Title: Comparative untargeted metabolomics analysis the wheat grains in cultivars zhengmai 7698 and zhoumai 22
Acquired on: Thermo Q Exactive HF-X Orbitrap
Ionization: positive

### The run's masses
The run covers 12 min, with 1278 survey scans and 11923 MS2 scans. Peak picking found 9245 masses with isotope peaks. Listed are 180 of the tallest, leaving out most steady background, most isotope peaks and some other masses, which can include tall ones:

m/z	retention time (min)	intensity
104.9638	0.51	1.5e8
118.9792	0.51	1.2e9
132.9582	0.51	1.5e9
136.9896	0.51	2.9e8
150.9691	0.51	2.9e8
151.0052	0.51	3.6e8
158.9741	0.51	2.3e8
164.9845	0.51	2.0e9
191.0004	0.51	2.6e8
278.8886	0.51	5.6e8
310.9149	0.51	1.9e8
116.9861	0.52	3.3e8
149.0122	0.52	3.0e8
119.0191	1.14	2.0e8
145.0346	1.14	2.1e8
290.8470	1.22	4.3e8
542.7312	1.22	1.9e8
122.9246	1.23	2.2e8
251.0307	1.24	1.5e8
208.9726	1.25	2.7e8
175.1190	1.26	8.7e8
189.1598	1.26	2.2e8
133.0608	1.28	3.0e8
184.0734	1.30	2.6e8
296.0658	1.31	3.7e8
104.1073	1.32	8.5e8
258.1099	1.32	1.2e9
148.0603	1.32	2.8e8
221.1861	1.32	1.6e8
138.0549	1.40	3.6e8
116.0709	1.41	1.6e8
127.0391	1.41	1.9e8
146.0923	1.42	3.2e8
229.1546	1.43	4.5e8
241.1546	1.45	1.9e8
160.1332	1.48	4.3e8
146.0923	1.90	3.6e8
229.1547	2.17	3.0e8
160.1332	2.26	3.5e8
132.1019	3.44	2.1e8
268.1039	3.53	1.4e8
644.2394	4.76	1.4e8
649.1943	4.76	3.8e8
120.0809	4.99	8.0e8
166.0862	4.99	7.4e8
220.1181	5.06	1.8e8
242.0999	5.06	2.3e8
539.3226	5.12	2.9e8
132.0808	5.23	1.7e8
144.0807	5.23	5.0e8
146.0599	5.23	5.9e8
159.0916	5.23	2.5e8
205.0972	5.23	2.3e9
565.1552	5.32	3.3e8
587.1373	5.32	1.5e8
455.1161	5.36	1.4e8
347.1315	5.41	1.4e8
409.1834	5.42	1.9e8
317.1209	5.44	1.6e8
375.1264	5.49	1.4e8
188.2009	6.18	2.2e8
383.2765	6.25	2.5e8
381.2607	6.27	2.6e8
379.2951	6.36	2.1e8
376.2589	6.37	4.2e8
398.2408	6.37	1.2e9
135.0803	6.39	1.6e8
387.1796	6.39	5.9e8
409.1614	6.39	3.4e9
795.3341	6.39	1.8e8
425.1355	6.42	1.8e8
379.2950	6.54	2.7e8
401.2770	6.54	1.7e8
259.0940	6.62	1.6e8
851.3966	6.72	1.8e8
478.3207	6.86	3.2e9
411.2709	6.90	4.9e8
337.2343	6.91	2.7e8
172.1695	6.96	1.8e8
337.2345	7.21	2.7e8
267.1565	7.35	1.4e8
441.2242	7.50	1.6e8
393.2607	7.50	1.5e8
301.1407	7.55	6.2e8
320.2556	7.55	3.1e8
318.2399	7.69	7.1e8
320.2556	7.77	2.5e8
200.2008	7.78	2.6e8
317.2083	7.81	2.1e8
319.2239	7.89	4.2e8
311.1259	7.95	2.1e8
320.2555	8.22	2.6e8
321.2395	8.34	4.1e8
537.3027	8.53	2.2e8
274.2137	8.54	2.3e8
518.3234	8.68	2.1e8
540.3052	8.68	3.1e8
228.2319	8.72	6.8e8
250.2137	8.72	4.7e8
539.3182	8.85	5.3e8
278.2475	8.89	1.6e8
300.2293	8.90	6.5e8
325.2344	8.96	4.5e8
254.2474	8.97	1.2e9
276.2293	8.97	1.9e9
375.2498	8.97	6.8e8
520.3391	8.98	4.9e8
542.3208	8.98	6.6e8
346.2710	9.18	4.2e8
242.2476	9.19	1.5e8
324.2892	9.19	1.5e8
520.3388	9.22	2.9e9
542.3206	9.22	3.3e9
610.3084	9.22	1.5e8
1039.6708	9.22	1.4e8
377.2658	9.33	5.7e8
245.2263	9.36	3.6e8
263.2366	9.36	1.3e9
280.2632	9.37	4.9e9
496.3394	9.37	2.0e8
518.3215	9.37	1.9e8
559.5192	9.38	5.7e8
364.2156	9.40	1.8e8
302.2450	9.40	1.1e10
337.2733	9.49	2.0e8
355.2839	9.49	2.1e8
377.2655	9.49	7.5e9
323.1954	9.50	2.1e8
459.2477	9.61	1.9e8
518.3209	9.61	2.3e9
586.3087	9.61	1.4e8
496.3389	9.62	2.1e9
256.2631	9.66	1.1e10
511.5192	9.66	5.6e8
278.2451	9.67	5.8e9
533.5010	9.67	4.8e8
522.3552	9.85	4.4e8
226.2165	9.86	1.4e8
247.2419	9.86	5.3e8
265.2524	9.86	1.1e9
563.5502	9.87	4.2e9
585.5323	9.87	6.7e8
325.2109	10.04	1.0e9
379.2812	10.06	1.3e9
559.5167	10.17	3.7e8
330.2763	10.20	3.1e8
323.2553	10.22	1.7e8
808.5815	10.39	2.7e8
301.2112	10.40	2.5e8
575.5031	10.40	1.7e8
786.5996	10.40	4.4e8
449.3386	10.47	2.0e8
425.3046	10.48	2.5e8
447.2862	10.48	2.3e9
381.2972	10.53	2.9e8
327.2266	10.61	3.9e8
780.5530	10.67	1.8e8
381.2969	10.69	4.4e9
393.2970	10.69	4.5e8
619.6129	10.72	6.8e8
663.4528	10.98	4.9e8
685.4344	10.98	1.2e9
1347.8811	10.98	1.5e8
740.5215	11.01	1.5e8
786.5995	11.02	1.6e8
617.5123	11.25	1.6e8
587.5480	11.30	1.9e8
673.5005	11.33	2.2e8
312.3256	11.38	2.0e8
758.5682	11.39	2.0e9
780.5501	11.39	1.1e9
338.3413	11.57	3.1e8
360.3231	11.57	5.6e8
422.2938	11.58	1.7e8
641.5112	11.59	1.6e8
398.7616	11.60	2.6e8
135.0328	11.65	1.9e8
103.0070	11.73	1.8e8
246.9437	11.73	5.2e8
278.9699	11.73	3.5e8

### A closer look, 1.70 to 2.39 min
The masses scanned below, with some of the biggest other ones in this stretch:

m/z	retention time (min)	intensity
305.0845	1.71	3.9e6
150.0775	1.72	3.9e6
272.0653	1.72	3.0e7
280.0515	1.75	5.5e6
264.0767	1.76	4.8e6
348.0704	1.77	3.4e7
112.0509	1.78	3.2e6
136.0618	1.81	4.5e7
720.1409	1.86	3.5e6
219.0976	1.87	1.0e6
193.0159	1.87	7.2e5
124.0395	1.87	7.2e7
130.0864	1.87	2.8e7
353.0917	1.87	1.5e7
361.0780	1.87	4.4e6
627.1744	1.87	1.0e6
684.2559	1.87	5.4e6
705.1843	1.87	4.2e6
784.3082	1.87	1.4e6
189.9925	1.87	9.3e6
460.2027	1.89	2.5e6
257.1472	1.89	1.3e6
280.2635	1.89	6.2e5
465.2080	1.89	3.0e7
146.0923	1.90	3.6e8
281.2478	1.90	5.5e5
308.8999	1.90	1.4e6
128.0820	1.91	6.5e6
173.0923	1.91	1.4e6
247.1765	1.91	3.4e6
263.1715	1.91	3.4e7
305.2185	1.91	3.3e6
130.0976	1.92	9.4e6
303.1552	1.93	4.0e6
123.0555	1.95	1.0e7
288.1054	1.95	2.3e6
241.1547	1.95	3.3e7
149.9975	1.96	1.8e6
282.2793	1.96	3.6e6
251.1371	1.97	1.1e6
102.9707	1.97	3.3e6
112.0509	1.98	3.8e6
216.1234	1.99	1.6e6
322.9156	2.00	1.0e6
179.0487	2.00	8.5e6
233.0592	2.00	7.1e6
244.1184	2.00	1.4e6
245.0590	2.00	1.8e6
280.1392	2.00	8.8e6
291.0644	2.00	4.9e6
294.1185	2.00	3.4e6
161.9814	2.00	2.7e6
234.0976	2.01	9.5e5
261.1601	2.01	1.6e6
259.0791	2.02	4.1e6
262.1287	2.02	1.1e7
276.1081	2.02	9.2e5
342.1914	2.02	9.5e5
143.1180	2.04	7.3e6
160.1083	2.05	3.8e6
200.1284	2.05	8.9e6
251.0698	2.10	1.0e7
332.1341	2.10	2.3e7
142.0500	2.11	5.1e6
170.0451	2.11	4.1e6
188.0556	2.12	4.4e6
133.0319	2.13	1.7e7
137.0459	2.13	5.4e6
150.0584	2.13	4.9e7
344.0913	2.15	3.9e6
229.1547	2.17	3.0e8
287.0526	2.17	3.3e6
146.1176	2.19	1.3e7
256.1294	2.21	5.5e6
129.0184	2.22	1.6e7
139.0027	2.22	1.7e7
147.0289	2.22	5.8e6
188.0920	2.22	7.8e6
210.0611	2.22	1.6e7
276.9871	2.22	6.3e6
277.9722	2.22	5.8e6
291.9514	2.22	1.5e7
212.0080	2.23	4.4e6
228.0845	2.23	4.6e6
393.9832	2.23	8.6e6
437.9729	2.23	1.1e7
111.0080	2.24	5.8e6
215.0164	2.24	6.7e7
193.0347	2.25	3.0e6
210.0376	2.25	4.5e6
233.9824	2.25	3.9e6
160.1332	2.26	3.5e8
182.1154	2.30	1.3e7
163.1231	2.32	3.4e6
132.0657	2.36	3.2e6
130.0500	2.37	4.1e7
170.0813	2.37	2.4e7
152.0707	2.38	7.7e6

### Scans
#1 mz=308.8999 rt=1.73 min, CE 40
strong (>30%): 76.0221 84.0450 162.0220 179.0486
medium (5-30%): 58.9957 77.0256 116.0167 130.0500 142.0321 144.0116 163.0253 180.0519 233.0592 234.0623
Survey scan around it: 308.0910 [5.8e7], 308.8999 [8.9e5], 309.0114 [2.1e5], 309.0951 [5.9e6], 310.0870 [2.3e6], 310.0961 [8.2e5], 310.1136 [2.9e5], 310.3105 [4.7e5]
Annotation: By mass alone: 84.0450 C4H6NO+. Often a marker: 84.0450 (glutamate or glutamine fragment); isomers are possible. The spectrum may be mixed.

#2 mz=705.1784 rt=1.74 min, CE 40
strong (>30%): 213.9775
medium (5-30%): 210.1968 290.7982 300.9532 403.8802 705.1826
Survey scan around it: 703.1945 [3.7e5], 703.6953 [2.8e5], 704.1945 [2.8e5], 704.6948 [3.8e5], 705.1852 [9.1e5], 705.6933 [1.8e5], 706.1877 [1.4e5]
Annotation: Formula only (level 4): C23H38N4O17P2, [M+H]+.
Peak assignments:
210.1968: C12H24N3+
705.1826: C23H39N4O17P2+ precursor

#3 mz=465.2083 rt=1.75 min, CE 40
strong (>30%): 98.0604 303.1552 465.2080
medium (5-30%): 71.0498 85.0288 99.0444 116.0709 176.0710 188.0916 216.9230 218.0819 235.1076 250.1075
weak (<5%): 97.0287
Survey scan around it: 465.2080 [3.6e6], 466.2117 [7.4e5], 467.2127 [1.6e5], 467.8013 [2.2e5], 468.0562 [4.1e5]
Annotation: [M+H]+ of C19H32N2O11; a weak lead is COC1=C(NC(CCC(N)=O)COC2OC(CO)C(O)C(O)C2O)CC(O)(CO)CC1=O or something close to it.
Peak assignments:
71.0498: C4H7O+
85.0288: C4H5O2+
97.0287: C5H5O2+
98.0604: C5H8NO+
99.0444: C5H7O2+
116.0709: C5H10NO2+
176.0710: C10H10NO2+
188.0916: C8H14NO4+
218.0819: C12H12NO3+
235.1076: C12H15N2O3+
250.1075: C13H16NO4+
303.1552: C13H23N2O6+
465.2080: C19H33N2O11+ precursor
Candidates for C19H32N2O11 [M+H]+, with the chance of each:
COC1=C(NC(CCC(N)=O)COC2OC(CO)C(O)C(O)C2O)CC(O)(CO)CC1=O: 0.26
COC1=C(NC(CCC(N)=O)COC2C(CO)OC(O)C(O)C2O)CC(O)(CO)CC1=O: 0.13
something else: 0.61

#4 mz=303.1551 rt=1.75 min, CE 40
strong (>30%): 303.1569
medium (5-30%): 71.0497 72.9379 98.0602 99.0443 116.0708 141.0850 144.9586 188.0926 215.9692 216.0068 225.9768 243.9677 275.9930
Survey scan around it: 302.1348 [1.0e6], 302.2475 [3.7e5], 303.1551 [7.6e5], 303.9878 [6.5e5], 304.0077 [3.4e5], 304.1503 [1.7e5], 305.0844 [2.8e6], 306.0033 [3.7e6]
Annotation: [M+H]+ of C13H22N2O6; best candidate, uncertain: Mycosporine glutaminol, COC1=C(NC(CO)CCC(N)=O)CC(O)(CO)CC1=O. This scan alone may not settle the call.
Peak assignments:
71.0497: C4H7O+
98.0602: C5H8NO+
99.0443: C5H7O2+
116.0708: C5H10NO2+
188.0926: C8H14NO4+
303.1569: C13H23N2O6+ precursor
Candidates for C13H22N2O6 [M+H]+, with the chance of each:
Mycosporine glutaminol, COC1=C(NC(CO)CCC(N)=O)CC(O)(CO)CC1=O: 0.58
Mycosporine-ornithine, COC1=C(NCCCC(N)C(=O)O)CC(O)(CO)CC1=O: 0.06
something else: 0.36

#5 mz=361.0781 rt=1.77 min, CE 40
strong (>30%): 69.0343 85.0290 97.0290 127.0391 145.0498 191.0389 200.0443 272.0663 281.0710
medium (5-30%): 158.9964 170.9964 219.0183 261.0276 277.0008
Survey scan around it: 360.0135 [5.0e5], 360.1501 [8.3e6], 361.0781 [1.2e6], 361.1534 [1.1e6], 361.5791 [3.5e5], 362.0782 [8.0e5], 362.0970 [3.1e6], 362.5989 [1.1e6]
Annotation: By mass alone: 127.0391 C6H7O3+, 97.0290 C5H5O2+, 85.0290 C4H5O2+, 69.0343 C4H5O+. The spectrum may be mixed.

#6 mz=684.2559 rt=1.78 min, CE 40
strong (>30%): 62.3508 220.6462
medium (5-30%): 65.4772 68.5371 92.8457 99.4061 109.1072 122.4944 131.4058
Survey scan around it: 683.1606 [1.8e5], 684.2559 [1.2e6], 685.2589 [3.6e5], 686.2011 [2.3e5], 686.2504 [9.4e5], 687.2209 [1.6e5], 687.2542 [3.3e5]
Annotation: Best ion formula, uncertain: C24H46NO21+. This scan alone may not settle the call. Much of the strong signal is not assigned to this ion.

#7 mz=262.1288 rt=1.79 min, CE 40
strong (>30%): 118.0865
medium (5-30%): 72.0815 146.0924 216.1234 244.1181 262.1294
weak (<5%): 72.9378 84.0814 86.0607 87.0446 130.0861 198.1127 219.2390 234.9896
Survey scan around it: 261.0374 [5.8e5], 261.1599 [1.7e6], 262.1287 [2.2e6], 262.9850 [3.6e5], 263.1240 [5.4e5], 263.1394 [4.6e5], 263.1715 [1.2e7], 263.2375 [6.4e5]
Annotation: The ion is C11H20NO6+.
Peak assignments:
72.0815: C4H10N+
84.0814: C5H10N+
118.0865: C5H12NO2+
216.1234: C10H18NO4+ (loss of CH2O2)
244.1181: C11H18NO5+ (loss of H2O)
262.1294: C11H20NO6+ precursor

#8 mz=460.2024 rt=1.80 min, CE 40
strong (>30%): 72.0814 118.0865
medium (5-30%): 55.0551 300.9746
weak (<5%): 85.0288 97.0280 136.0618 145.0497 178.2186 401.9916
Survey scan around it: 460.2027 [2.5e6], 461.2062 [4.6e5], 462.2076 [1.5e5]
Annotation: Precursor ion composition C17H34NO13+; no structure assigned.
Peak assignments:
55.0551: C4H7+

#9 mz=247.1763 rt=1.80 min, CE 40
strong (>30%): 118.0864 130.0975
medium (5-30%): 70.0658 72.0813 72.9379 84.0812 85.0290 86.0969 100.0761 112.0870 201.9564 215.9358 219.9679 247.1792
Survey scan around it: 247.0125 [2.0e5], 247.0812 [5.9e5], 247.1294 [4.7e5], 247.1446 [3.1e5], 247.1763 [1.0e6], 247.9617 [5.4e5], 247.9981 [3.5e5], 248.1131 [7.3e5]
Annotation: By mass alone: 130.0975 C5H12N3O+, 118.0864 C5H12NO2+, 112.0870 C5H10N3+, 100.0761 C5H10NO+, 86.0969 C5H12N+, 84.0812 C5H10N+, 72.0813 C4H10N+, 70.0658 C4H8N+. Often a marker: 86.0969 (leucine or isoleucine immonium), 70.0658 (proline immonium); isomers are possible. Formula candidates: C10H23N4O3+ 0.34. The spectrum may be mixed.

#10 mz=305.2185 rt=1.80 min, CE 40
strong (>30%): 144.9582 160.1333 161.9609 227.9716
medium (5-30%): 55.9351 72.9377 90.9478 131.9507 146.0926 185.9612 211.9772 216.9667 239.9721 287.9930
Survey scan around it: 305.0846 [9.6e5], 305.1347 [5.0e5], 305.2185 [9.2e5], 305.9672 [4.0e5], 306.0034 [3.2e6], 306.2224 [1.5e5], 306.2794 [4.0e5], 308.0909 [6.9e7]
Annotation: By mass alone: 146.0926 C5H12N3O2+. The spectrum may be mixed.

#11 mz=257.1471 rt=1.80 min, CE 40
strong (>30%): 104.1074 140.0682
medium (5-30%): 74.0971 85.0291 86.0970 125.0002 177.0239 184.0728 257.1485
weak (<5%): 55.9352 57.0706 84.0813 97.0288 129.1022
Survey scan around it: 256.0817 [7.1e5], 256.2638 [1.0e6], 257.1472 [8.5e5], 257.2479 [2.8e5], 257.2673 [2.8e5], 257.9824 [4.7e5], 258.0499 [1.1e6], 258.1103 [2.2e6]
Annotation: Best ion formula, uncertain: C10H22N2NaO4+. The spectrum may be mixed.
Peak assignments:
74.0971: C4H12N+
84.0813: C5H10N+
85.0291: C4H5O2+
86.0970: C5H12N+
104.1074: C5H14NO+
140.0682: C5H11NNaO2+
257.1485: C10H22N2NaO4+ precursor

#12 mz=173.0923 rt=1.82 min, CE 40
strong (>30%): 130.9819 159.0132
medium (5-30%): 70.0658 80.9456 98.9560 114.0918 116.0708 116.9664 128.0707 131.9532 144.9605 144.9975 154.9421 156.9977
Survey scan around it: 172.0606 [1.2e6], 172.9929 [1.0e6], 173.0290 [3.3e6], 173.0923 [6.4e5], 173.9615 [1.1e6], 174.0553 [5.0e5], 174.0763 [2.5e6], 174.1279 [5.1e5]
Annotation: Best ion formula, uncertain: C7H13N2O3+. Much of the strong signal is not assigned to this ion. The spectrum may be mixed.

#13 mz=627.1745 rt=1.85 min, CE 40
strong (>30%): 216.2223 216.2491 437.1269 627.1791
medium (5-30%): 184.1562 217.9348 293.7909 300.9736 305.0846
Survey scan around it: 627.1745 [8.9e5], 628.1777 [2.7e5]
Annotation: Best ion formula, uncertain: C22H36NaO19+. Much of the strong signal is not assigned to this ion.

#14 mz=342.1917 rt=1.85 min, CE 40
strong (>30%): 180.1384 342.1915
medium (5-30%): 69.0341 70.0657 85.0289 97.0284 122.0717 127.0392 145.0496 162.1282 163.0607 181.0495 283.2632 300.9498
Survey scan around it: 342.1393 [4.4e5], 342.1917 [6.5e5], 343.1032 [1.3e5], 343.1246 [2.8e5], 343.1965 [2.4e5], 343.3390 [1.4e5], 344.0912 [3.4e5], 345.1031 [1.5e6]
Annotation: The ion is C17H28NO6+.
Peak assignments:
69.0341: C4H5O+
70.0657: C4H8N+
85.0289: C4H5O2+
97.0284: C5H5O2+
127.0392: C6H7O3+
145.0496: C6H9O4+
162.1282: C11H16N+
163.0607: C6H11O5+
180.1384: C11H18NO+
181.0495: C9H9O4+
342.1915: C17H28NO6+ precursor

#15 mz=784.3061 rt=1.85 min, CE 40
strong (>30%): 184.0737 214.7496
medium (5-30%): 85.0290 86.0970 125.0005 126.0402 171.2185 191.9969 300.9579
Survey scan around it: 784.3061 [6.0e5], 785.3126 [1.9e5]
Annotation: By mass alone: 86.0970 C5H12N+, 85.0290 C4H5O2+.

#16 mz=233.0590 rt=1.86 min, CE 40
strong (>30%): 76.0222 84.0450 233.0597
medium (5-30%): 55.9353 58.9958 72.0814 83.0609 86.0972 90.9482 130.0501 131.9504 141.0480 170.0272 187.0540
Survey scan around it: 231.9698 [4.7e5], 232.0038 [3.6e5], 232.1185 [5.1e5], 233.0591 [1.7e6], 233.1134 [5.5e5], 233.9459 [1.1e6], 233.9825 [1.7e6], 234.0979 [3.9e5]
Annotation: The ion is C8H13N2O4S+.
Peak assignments:
58.9958: C2H3S+
72.0814: C4H10N+
76.0222: C2H6NS+
83.0609: C4H7N2+
84.0450: C4H6NO+
86.0972: C5H12N+
130.0501: C5H8NO3+
141.0480: C6H9N2S+ (loss of C2H4O4)
170.0272: C7H8NO2S+ (loss of CH5NO2)
187.0540: C7H11N2O2S+ (loss of CH2O2)
233.0597: C8H13N2O4S+ precursor

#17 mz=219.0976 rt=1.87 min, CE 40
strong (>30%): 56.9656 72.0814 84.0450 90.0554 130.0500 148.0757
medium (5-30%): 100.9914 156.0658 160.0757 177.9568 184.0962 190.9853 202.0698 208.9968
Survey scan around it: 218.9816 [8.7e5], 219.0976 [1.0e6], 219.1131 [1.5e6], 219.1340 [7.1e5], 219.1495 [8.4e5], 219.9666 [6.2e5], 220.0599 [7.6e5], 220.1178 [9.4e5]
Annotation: The ion is C8H15N2O5+.
Peak assignments:
72.0814: C4H10N+
84.0450: C4H6NO+
90.0554: C3H8NO2+
130.0500: C5H8NO3+ (loss of C3H7NO2)
156.0658: C7H10NO3+ (loss of CH5NO2)
Candidates for C8H14N2O5 [M+H]+, with the chance of each:
gamma-glutamyl-beta-alanine, NC(CCC(=O)NCCC(=O)O)C(=O)O: 0.31
CC(NC(=O)CCC(N)C(=O)O)C(=O)O: 0.20
Alanine glutamate, CC(N)C(=O)NC(CCC(=O)O)C(=O)O: 0.06
something else: 0.43

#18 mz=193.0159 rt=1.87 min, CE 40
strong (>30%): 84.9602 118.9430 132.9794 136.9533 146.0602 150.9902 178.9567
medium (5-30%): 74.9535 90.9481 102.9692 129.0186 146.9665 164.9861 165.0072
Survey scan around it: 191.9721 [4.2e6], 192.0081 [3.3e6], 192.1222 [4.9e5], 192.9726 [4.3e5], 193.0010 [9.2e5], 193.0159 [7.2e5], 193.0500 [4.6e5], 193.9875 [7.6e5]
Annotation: Reads as inorganic or metal-containing ion. The spectrum may be mixed.

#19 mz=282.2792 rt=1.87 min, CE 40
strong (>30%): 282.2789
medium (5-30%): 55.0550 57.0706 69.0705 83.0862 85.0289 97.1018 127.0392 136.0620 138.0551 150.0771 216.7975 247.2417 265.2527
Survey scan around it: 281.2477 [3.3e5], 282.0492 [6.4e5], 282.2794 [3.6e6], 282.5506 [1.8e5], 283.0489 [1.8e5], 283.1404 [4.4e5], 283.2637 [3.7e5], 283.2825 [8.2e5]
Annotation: Mass differences fit NH3 to 265.2527, H2O + NH3 to 247.2417. By mass alone: 97.1018 C7H13+, 83.0862 C6H11+, 69.0705 C5H9+, 57.0706 C4H9+, 55.0550 C4H7+.

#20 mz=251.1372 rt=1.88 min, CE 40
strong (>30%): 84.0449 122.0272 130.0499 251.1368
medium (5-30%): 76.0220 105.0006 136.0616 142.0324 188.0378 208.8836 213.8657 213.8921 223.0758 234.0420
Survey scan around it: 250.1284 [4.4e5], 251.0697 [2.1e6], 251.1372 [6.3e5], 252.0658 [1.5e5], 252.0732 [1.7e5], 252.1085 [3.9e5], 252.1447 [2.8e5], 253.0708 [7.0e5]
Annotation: Best ion formula, uncertain: C11H20N2NaO3+. This ion alone may not settle the call. The spectrum may be mixed.

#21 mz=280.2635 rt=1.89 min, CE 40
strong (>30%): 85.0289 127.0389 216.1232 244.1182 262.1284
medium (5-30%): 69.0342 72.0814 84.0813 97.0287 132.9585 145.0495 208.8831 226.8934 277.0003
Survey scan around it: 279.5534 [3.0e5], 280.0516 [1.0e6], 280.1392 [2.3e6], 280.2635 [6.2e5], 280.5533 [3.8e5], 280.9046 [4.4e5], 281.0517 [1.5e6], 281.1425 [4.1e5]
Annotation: By mass alone: 84.0813 C5H10N+, 72.0814 C4H10N+, 69.0342 C4H5O+. Often a marker: 84.0813 (lysine or pipecolate immonium); isomers are possible. The spectrum may be mixed.

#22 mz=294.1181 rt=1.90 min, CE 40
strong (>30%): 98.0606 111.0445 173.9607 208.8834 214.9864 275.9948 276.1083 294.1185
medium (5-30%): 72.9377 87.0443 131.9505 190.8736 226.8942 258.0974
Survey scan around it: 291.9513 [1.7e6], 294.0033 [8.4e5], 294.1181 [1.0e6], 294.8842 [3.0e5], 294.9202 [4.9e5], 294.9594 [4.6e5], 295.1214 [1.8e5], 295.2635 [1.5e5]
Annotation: Best ion formula, uncertain: C11H20NO8+. This scan alone may not settle the call. Much of the strong signal is not assigned to this ion.

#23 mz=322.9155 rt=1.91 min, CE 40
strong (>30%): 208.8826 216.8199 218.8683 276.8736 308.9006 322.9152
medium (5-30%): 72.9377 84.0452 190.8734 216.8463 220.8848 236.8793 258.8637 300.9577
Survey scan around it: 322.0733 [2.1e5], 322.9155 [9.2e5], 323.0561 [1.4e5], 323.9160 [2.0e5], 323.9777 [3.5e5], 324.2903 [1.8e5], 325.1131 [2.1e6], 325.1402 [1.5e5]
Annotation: Reads as inorganic or metal-containing ion.

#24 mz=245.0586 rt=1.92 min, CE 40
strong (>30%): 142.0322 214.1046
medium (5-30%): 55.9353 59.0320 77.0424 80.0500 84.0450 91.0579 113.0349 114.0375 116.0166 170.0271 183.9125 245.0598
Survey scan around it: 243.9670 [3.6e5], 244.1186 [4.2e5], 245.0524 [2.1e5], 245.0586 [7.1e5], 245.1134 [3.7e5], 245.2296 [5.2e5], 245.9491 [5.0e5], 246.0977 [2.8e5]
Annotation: Likely formula C9H12N2O4S ([M+H]+, ion C9H13N2O4S+). The spectrum may be mixed.
Peak assignments:
77.0424: C3H9S+
80.0500: C5H6N+
84.0450: C4H6NO+
113.0349: C4H5N2O2+
114.0375: C5H8NS+
116.0166: C4H6NOS+
142.0322: C6H8NOS+
170.0271: C7H8NO2S+ (loss of C2H5NO2)
245.0598: C9H13N2O4S+ precursor
Candidates for C9H12N2O4S [M+H]+, with the chance of each:
O=C(O)CNC(=O)C1CSC2CCC(=O)N21 (in silico): 0.13
something else: 0.87

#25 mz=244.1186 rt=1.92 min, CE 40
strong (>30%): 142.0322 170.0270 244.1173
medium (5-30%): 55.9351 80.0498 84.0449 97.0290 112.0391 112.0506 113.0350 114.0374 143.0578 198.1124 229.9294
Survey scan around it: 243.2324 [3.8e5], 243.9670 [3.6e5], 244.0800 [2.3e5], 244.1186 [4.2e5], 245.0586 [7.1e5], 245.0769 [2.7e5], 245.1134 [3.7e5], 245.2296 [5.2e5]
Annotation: Best ion formula, uncertain: C11H18NO5+. This ion alone may not settle the call. The spectrum may be mixed.

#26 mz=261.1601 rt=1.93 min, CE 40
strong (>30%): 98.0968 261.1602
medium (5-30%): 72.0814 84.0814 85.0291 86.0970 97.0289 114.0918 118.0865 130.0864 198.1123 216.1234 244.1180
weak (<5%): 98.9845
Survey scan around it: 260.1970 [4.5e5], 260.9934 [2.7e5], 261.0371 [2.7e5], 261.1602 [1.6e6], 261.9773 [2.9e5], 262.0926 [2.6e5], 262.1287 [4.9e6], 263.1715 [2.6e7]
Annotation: By mass alone: 114.0918 C6H12NO+, 98.0968 C6H12N+, 97.0289 C5H5O2+, 86.0970 C5H12N+, 85.0291 C4H5O2+, 84.0814 C5H10N+, 72.0814 C4H10N+. Often a marker: 86.0970 (leucine or isoleucine immonium), 84.0814 (lysine or pipecolate immonium); isomers are possible.

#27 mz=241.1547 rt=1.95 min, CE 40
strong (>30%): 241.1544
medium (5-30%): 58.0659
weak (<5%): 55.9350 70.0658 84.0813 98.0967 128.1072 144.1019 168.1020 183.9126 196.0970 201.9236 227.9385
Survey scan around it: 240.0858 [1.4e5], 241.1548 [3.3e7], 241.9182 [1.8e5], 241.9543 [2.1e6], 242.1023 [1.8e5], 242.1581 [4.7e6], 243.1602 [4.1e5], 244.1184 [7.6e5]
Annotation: The ion is C12H21N2O3+.
Peak assignments:
58.0659: C3H8N+
70.0658: C4H8N+
84.0813: C5H10N+
98.0967: C6H12N+
128.1072: C7H14NO+
144.1019: C7H14NO2+ (loss of C5H7NO)
168.1020: C9H14NO2+ (loss of C3H7NO)
196.0970: C10H14NO3+ (loss of C2H7N)
241.1544: C12H21N2O3+ precursor

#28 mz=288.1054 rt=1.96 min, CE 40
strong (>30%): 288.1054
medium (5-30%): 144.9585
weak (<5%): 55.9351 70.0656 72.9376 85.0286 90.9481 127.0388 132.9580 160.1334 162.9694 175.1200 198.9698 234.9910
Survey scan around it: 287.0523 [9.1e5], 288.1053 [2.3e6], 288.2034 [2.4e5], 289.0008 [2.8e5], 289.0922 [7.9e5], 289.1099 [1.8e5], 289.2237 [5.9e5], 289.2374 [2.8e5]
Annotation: Best ion formula, uncertain: C10H19NNaO7+. This ion alone may not settle the call.

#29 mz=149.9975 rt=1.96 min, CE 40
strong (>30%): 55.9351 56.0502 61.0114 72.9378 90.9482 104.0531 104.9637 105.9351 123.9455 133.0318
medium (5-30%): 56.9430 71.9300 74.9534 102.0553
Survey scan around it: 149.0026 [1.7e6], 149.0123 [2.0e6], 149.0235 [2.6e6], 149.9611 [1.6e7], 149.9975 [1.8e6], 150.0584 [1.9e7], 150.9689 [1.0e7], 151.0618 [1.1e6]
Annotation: Reads as inorganic or metal-containing ion. The spectrum may be mixed.

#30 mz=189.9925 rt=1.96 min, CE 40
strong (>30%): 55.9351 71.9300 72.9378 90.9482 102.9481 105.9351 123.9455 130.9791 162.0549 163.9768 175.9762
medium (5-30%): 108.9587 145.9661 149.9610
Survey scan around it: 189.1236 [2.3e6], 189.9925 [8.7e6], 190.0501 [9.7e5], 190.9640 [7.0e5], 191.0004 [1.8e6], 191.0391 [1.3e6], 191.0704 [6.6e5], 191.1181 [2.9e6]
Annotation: Reads as inorganic or metal-containing ion.

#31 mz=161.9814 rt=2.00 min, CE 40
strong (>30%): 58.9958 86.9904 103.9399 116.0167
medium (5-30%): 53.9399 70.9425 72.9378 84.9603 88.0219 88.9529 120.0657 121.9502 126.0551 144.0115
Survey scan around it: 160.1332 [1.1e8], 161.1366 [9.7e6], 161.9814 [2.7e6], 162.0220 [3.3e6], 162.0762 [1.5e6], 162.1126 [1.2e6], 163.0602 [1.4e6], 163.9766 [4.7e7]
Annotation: Unassigned. The spectrum may be mixed.

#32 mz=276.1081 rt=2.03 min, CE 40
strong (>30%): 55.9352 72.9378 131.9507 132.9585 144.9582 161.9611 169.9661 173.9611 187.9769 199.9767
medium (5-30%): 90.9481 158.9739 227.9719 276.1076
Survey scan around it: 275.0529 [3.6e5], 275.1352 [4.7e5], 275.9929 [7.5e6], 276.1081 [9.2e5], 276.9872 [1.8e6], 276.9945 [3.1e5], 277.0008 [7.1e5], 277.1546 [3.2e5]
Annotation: Best ion formula, uncertain: C11H18NO7+. This ion alone may not settle the call. Much of the strong signal is not assigned to this ion. The spectrum may be mixed.

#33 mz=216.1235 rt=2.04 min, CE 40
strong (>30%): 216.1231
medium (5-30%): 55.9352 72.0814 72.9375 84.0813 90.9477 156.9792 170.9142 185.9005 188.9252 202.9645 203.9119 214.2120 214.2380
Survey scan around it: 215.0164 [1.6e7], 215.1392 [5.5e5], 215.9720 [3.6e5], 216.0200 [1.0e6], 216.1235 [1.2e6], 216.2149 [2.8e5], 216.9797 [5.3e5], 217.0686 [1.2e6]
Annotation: This mass peaks at the same time as that of scan 7, whose fragments include this mass, so it may be a piece formed before the scan. Going by this scan only: Best ion formula, uncertain: C10H18NO4+. The spectrum may be mixed.

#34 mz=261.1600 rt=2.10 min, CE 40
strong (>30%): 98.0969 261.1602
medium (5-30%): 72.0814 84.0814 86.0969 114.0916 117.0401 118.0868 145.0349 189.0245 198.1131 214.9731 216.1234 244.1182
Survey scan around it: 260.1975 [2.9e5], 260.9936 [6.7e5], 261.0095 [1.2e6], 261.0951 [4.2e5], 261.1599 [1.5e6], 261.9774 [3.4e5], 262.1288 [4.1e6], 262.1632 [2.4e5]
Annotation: By mass alone: 114.0916 C6H12NO+, 98.0969 C6H12N+, 86.0969 C5H12N+, 84.0814 C5H10N+, 72.0814 C4H10N+. Often a marker: 86.0969 (leucine or isoleucine immonium), 84.0814 (lysine or pipecolate immonium); isomers are possible. The spectrum may be mixed.

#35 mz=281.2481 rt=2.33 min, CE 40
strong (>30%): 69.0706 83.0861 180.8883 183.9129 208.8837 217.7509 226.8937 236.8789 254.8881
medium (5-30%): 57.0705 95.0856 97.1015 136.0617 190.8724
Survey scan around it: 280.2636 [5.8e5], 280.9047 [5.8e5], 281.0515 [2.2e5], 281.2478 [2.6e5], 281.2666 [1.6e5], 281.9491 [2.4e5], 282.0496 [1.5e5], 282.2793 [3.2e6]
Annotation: By mass alone: 97.1015 C7H13+, 95.0856 C7H11+, 83.0861 C6H11+, 69.0706 C5H9+, 57.0705 C4H9+. The spectrum may be mixed.

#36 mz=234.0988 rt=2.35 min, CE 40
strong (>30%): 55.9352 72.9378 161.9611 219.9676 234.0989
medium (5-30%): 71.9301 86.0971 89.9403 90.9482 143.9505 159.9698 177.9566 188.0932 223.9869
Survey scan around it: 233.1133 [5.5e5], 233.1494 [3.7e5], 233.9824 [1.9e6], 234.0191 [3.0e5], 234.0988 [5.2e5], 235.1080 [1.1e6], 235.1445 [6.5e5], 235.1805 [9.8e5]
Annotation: Best ion formula, uncertain: C10H12N5O2+. This ion alone may not settle the call. Much of the strong signal is not assigned to this ion. The spectrum may be mixed.

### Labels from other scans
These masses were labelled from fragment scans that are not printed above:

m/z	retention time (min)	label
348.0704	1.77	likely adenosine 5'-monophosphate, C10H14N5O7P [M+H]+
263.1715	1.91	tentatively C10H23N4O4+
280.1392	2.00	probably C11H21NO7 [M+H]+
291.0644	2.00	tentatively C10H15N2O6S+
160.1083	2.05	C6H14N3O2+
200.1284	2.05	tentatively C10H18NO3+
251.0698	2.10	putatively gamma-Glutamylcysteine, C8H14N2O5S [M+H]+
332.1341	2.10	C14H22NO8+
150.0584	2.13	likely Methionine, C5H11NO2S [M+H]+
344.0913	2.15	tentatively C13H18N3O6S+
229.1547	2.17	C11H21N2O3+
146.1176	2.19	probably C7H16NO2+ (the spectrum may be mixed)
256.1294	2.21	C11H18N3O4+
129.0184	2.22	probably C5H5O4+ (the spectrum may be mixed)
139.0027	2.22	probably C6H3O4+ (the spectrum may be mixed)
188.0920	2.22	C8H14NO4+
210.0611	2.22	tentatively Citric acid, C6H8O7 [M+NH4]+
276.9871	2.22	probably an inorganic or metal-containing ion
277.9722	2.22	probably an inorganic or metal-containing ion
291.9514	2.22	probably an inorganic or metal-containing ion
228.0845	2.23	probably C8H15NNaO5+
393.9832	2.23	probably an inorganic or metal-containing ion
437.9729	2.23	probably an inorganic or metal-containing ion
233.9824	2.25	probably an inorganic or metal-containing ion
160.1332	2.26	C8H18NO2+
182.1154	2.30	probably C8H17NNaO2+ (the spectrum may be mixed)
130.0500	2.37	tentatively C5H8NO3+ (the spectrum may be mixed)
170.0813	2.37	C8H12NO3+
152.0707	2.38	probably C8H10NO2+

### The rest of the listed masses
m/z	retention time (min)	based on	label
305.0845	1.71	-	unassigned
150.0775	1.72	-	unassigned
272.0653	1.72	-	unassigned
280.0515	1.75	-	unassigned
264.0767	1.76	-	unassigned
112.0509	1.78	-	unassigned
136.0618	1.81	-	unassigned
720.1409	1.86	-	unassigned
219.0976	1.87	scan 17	C8H15N2O5+
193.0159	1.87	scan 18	probably an inorganic or metal-containing ion
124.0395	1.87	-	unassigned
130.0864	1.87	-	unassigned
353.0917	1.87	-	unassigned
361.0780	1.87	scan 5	unassigned
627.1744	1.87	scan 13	tentatively C22H36NaO19+ (the spectrum may be mixed)
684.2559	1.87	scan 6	tentatively C24H46NO21+ (the spectrum may be mixed)
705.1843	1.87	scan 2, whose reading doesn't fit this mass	unassigned
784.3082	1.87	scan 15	unassigned
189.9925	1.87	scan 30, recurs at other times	probably an inorganic or metal-containing ion (perhaps background, or a peak's tail)
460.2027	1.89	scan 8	C17H34NO13+
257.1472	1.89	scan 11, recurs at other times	tentatively C10H22N2NaO4+ (the spectrum may be mixed) (perhaps background, or a peak's tail)
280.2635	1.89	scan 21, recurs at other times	unassigned (perhaps background, or a peak's tail)
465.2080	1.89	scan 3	tentatively COC1=C(NC(CCC(N)=O)COC2OC(CO)C(O)C(O)C2O)CC(O)(CO)CC1=O or an isomer, C19H32N2O11 [M+H]+
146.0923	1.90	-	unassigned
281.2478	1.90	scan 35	unassigned
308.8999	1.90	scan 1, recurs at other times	unassigned (perhaps background, or a peak's tail)
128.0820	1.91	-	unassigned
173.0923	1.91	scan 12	tentatively C7H13N2O3+ (the spectrum may be mixed)
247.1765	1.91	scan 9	unassigned
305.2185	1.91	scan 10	unassigned
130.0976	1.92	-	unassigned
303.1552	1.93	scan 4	tentatively Mycosporine glutaminol, C13H22N2O6 [M+H]+
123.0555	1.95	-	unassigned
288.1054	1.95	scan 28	tentatively C10H19NNaO7+
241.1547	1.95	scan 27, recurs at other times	C12H21N2O3+ (perhaps background, or a peak's tail)
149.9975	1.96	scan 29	probably an inorganic or metal-containing ion
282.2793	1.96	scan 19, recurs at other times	unassigned (perhaps background, or a peak's tail)
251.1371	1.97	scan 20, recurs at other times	tentatively C11H20N2NaO3+ (the spectrum may be mixed) (perhaps background, or a peak's tail)
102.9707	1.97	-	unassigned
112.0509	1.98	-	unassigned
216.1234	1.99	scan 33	tentatively C10H18NO4+ (the spectrum may be mixed)
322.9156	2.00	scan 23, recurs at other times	probably an inorganic or metal-containing ion (perhaps background, or a peak's tail)
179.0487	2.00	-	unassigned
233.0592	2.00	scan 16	C8H13N2O4S+
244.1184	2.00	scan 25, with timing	probably [M+H-2H2O]+ of the molecule that gives 280.1392 (C11H21NO7)
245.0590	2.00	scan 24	probably C9H12N2O4S [M+H]+ (the spectrum may be mixed)
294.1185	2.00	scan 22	tentatively C11H20NO8+ (the spectrum may be mixed)
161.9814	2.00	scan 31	unassigned
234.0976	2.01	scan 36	tentatively C10H12N5O2+ (the spectrum may be mixed)
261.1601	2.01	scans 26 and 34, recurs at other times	unassigned (perhaps background, or a peak's tail)
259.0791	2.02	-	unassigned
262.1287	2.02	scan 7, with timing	probably [M+H-H2O]+ of the molecule that gives 280.1392 (C11H21NO7)
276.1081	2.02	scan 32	tentatively C11H18NO7+ (the spectrum may be mixed)
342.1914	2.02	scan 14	C17H28NO6+
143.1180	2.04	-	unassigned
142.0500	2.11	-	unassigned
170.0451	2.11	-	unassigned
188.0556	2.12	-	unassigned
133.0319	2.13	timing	probably [M+H-NH3]+ of the molecule that gives 150.0584 (likely Methionine)
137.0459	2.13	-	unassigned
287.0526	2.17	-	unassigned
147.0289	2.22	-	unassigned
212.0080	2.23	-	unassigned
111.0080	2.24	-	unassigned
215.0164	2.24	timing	probably [M+Na]+ of the molecule that gives 210.0611 (tentatively Citric acid)
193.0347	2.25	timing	probably [M+H]+ of the molecule that gives 210.0611 (tentatively Citric acid)
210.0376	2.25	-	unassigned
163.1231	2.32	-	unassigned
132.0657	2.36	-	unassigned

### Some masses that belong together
- At 2.00 min, 3 masses probably come from one molecule, C11H21NO7: 280.1392 [M+H]+, 262.1287 [M+H-H2O]+ and 244.1184 [M+H-2H2O]+.
- At 2.13 min, 2 masses probably come from one molecule, likely Methionine (C5H11NO2S): 150.0584 [M+H]+ and 133.0319 [M+H-NH3]+.
- At 2.22 min, 3 masses probably come from one molecule, tentatively Citric acid (C6H8O7): 210.0611 [M+NH4]+, 193.0347 [M+H]+ and 215.0164 [M+Na]+.